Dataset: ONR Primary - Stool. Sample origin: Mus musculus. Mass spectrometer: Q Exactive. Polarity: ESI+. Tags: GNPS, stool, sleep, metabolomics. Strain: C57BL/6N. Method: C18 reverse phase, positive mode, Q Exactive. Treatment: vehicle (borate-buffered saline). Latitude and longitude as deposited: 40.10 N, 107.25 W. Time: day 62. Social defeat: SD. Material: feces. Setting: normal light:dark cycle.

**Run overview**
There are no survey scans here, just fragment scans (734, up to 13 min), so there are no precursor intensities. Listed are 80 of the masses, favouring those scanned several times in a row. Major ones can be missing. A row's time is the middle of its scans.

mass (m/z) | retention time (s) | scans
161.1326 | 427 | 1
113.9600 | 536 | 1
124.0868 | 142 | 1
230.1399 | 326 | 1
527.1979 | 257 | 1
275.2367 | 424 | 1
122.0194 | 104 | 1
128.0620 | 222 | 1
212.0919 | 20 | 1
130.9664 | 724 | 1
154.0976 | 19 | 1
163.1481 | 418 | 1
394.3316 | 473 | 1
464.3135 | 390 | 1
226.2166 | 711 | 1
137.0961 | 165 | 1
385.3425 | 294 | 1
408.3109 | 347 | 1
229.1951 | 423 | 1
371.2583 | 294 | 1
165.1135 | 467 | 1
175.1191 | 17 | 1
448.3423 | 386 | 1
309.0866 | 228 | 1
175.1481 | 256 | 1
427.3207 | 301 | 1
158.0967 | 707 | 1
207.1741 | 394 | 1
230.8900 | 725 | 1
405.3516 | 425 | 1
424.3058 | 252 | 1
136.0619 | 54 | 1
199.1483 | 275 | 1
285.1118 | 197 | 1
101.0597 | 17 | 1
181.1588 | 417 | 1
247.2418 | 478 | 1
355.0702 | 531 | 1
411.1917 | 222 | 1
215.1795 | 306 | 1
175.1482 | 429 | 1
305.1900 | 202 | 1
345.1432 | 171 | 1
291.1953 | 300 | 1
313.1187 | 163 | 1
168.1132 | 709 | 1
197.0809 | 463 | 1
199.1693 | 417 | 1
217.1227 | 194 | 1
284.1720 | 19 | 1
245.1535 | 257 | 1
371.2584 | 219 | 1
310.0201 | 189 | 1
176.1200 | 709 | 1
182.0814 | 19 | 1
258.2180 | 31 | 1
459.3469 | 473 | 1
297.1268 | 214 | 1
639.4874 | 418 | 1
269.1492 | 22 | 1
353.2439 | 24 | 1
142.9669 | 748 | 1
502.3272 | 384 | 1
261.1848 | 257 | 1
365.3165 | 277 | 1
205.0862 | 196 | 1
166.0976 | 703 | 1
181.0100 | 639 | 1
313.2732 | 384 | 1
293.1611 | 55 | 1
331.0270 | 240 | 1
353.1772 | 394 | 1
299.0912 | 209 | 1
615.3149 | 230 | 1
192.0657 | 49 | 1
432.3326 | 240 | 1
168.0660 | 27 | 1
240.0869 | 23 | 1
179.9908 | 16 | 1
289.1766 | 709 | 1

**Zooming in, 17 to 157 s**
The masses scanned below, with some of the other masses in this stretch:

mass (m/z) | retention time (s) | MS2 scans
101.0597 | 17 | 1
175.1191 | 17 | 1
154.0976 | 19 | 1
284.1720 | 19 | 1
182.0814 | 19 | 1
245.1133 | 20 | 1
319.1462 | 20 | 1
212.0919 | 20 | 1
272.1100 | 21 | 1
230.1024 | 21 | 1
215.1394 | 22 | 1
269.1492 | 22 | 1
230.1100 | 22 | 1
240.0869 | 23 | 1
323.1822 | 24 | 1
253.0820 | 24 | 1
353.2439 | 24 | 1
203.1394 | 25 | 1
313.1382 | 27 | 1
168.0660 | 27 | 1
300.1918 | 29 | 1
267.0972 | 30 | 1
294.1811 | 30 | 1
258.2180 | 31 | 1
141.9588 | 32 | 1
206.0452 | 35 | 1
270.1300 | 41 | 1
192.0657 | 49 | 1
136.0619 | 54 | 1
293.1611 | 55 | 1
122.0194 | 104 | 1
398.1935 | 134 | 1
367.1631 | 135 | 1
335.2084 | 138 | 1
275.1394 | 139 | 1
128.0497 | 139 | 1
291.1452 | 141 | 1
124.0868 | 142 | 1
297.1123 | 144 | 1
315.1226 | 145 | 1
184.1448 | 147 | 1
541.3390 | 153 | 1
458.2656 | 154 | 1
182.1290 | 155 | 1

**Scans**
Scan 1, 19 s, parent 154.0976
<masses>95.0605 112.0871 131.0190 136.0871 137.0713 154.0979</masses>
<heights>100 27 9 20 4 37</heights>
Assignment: [M+H]+ of C7H11N3O, probably N-Acetylhistamine, CC(=O)NCCc1c[nH]cn1. Estimated probability 0.87.
Annotated peaks: 95.0605 C5H7N2+ (loss of C2H5NO); 112.0871 C5H10N3+ (loss of C2H2O); 136.0871 C7H10N3+ (loss of H2O); 137.0713 C7H9N2O+ (loss of NH3); 154.0979 C7H12N3O+ (precursor)
Structure candidates for C7H11N3O [M+H]+, most likely first: N-Acetylhistamine, CC(=O)NCCc1c[nH]cn1, p=0.87; other, p=0.13

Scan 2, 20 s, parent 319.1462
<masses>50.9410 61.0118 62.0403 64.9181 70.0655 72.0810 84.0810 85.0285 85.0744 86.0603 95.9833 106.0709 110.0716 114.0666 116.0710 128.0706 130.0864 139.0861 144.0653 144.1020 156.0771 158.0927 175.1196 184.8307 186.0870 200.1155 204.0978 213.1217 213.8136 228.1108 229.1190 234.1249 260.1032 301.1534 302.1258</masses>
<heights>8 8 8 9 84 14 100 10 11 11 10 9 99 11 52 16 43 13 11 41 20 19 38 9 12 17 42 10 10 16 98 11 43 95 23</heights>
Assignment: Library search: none. Formula: undetermined. By mass alone: 144.1020 C7H14NO2+, 130.0864 C6H12NO2+, 116.0710 C5H10NO2+, 86.0603 C4H8NO+, 85.0285 C4H5O2+, 84.0810 C5H10N+, 72.0810 C4H10N+, 70.0655 C4H8N+. Commonly read as 84.0810 (lysine or pipecolate immonium), 70.0655 (proline immonium), though other structures fit.

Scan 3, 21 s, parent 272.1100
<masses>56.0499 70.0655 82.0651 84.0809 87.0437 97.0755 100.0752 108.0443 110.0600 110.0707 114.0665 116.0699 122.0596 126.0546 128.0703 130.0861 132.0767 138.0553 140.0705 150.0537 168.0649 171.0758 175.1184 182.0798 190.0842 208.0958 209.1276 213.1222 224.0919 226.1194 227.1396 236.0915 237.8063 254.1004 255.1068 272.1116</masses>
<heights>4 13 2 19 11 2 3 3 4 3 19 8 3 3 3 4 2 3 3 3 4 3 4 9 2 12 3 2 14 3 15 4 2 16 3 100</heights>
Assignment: Ion C10H19NNaO6+, likely [M+Na]+ of C10H19NO6; structure open. This scan alone may not settle the call. Estimated probability 0.86.
Annotated peaks: 56.0499 C3H6N+; 70.0655 C4H8N+; 82.0651 C5H8N+; 84.0809 C5H10N+; 87.0437 C4H7O2+; 100.0752 C5H10NO+; 108.0443 C6H6NO+; 110.0600 C6H8NO+; 116.0699 C5H10NO2+; 122.0596 C7H8NO+; 126.0546 C6H8NO2+; 128.0703 C6H10NO2+; 130.0861 C6H12NO2+; 138.0553 C7H8NO2+; 140.0705 C7H10NO2+; 150.0537 C6H9NNaO2+; 168.0649 C8H10NO3+; 182.0798 C7H13NNaO3+ (loss of C3H6O3); 254.1004 C10H17NNaO5+ (loss of H2O); 272.1116 C10H19NNaO6+ (precursor)

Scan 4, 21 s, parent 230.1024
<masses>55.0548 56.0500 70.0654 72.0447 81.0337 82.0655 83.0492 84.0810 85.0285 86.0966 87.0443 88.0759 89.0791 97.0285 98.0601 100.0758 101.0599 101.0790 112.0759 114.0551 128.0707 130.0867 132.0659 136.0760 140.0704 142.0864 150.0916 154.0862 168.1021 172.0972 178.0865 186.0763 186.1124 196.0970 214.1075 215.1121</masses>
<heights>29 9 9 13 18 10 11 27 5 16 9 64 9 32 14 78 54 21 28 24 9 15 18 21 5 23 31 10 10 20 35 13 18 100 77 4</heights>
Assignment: Composition C10H16NO5+; not identified further. Estimated probability 0.99.
Annotated peaks: 55.0548 C4H7+; 56.0500 C3H6N+; 70.0654 C4H8N+; 72.0447 C3H6NO+; 81.0337 C5H5O+; 82.0655 C5H8N+; 83.0492 C5H7O+; 84.0810 C5H10N+; 85.0285 C4H5O2+; 86.0966 C5H12N+; 87.0443 C4H7O2+; 88.0759 C4H10NO+; 97.0285 C5H5O2+; 98.0601 C5H8NO+; 100.0758 C5H10NO+; 101.0599 C5H9O2+; 112.0759 C6H10NO+; 114.0551 C5H8NO2+; 128.0707 C6H10NO2+; 130.0867 C6H12NO2+; 132.0659 C5H10NO3+ (loss of C5H6O2); 136.0760 C8H10NO+ (loss of C2H6O4); 140.0704 C7H10NO2+ (loss of C3H6O3); 142.0864 C7H12NO2+ (loss of C3H4O3); 150.0916 C9H12NO+ (loss of CH4O4); 154.0862 C8H12NO2+ (loss of C2H4O3); 168.1021 C9H14NO2+ (loss of CH2O3); 172.0972 C8H14NO3+ (loss of C2H2O2); 186.0763 C8H12NO4+ (loss of C2H4O); 186.1124 C9H16NO3+ (loss of CO2)

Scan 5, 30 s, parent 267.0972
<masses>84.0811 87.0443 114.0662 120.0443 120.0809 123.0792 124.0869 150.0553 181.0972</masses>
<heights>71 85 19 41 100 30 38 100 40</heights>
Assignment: Ion C12H15N2O5+, likely [M+H]+ of C12H14N2O5; structure open. Estimated probability 0.71.
Annotated peaks: 84.0811 C5H10N+; 87.0443 C4H7O2+; 120.0443 C7H6NO+; 120.0809 C8H10N+; 150.0553 C8H8NO2+; 181.0972 C9H13N2O2+ (loss of C3H2O3)

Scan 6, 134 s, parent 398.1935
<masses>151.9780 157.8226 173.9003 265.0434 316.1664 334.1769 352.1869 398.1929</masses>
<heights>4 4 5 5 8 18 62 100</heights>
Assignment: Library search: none. Candidate ion formulas, none certain: C18H28N3O7+, score 0.17. Mass differences fit CH2O2 + H2O to 334.1769.

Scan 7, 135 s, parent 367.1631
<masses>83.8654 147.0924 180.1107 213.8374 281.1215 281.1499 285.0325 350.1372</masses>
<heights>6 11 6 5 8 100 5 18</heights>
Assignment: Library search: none. Candidate ion formulas, none certain: C19H24N2NaO4+, score 0.46. Mass differences fit NH3 to 350.1372. By mass alone: 147.0924 C9H11N2+.

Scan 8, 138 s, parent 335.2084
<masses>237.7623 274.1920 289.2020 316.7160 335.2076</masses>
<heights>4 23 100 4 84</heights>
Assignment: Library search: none. Candidate ion formulas, none certain: C17H27N4O3+, score 0.47.

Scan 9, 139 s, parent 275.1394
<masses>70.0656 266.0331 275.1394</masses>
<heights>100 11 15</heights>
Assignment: Ion C15H19N2O3+, likely [M+H]+ of C15H18N2O3; structure open. Estimated probability 0.82.
Annotated peaks: 70.0656 C4H8N+; 275.1394 C15H19N2O3+ (precursor)
Structure candidates for C15H18N2O3 [M+H]+, most likely first: O=C(NC1(C(=O)O)CC1c1ccccc1)C1CCCN1 (in silico), p=0.08; O=C(O)C1Cc2ccccc2CN1C(=O)C1CCCN1, p=0.04; other, p=0.88

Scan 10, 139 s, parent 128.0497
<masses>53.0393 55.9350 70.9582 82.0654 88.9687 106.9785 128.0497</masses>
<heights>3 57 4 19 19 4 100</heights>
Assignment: Composition C9H6N+; not identified further. Another ion of the same compound would help confirm this.

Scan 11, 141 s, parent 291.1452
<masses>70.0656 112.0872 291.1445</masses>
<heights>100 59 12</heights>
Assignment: Ion C14H19N4O3+, likely [M+H]+ of C14H18N4O3; structure open. Estimated probability 0.84.
Annotated peaks: 70.0656 C4H8N+; 112.0872 C5H10N3+; 291.1445 C14H19N4O3+ (precursor)

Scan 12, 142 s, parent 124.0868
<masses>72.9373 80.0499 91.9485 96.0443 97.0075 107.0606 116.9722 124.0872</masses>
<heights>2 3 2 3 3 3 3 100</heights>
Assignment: Ion C6H10N3+, likely [M+H]+ of C6H9N3; structure open.

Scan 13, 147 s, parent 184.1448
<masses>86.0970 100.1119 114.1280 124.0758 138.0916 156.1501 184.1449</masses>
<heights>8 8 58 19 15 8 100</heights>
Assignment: Ion C9H18N3O+, likely [M+H]+ of C9H17N3O; structure open. Estimated probability 0.87. Likely class: Carboxylic acids and derivatives.
Annotated peaks: 86.0970 C5H12N+ (loss of C4H6N2O); 100.1119 C6H14N+ (loss of C3H4N2O); 114.1280 C7H16N+ (loss of C2H2N2O); 124.0758 C7H10NO+ (loss of C2H8N2); 138.0916 C8H12NO+ (loss of CH6N2); 156.1501 C8H18N3+ (loss of CO); 184.1449 C9H18N3O+ (precursor)
Structure candidates for C9H17N3O [M+H]+, most likely first: CCCCCC1C(=O)N=C(N)N1C (in silico), p=0.16; other, p=0.84

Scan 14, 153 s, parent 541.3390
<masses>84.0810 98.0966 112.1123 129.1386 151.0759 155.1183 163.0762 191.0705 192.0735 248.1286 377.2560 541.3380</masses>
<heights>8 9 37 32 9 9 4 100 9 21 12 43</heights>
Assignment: Ion C30H45N4O5+, likely [M+H]+ of C30H44N4O5; structure open. Estimated probability 0.89.
Annotated peaks: 84.0810 C5H10N+; 98.0966 C6H12N+; 112.1123 C7H14N+; 129.1386 C7H17N2+; 151.0759 C9H11O2+; 155.1183 C8H15N2O+; 163.0762 C10H11O2+; 191.0705 C11H11O3+; 248.1286 C14H18NO3+; 377.2560 C20H33N4O3+; 541.3380 C30H45N4O5+ (precursor)

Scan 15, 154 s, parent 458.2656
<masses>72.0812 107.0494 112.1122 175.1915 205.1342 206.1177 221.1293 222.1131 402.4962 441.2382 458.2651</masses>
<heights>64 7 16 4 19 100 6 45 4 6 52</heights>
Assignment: Ion C25H36N3O5+, likely [M+H]+ of C25H35N3O5; structure open. Estimated probability 0.90. Likely class: Phenols. This scan alone may not settle the call.
Annotated peaks: 72.0812 C4H10N+; 107.0494 C7H7O+; 112.1122 C7H14N+; 205.1342 C12H17N2O+; 206.1177 C12H16NO2+; 221.1293 C12H17N2O2+; 222.1131 C12H16NO3+; 441.2382 C25H33N2O5+ (loss of NH3); 458.2651 C25H36N3O5+ (precursor)
Structure candidates for C25H35N3O5 [M+H]+, most likely first: NCCCCN(CCCNC(=O)CCc1ccc(O)cc1)C(=O)CCc1ccc(O)c(O)c1 (in silico), p=0.09; NCCCCN(CCCNC(=O)CCc1ccc(O)c(O)c1)C(=O)CCc1ccc(O)cc1 (in silico), p=0.05; other, p=0.86

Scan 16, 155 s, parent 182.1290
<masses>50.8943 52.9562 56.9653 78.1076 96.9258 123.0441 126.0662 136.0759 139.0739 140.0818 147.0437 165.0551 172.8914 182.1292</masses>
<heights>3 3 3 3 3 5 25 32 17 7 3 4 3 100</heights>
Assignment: Best ion formula, uncertain: C9H16N3O+. Estimated probability 0.79.
Annotated peaks: 126.0662 C5H8N3O+ (loss of C4H8); 136.0759 C8H10NO+ (loss of CH6N2); 139.0739 C6H9N3O+•; 140.0818 C6H10N3O+ (loss of C3H6); 182.1292 C9H16N3O+ (precursor)

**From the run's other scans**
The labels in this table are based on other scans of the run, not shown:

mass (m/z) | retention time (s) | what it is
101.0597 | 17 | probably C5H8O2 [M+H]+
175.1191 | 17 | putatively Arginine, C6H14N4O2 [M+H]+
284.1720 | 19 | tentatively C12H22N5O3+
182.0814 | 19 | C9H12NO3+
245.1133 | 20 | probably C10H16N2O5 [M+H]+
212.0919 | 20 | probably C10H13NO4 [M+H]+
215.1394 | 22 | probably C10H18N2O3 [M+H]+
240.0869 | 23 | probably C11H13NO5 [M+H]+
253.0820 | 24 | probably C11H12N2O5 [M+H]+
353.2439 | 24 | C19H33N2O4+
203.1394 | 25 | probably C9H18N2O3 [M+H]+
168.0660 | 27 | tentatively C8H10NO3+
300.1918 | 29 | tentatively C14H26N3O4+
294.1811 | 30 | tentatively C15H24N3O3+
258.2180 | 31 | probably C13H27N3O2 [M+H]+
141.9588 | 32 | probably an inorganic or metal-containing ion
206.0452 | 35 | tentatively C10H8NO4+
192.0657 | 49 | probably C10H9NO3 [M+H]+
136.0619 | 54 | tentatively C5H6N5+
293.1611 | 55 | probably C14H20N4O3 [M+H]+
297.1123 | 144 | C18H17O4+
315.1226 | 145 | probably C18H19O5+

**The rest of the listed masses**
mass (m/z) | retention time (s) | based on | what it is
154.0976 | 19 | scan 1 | likely N-Acetylhistamine, C7H11N3O [M+H]+
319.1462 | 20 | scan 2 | not assigned
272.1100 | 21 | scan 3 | probably C10H19NO6 [M+Na]+
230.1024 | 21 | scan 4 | C10H16NO5+
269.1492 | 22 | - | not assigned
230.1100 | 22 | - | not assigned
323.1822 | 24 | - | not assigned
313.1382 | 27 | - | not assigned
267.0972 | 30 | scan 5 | probably C12H14N2O5 [M+H]+
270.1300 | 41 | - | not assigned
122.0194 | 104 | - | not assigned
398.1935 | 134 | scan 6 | not assigned
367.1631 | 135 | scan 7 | not assigned
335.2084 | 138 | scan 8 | not assigned
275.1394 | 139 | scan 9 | probably C15H18N2O3 [M+H]+
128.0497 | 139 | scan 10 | probably C9H6N+
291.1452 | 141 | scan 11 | probably C14H18N4O3 [M+H]+
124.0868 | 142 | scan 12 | probably C6H9N3 [M+H]+
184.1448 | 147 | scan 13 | probably C9H17N3O [M+H]+
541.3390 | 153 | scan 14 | probably C30H44N4O5 [M+H]+
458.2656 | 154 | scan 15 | probably C25H35N3O5 [M+H]+
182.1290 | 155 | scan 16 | tentatively C9H16N3O+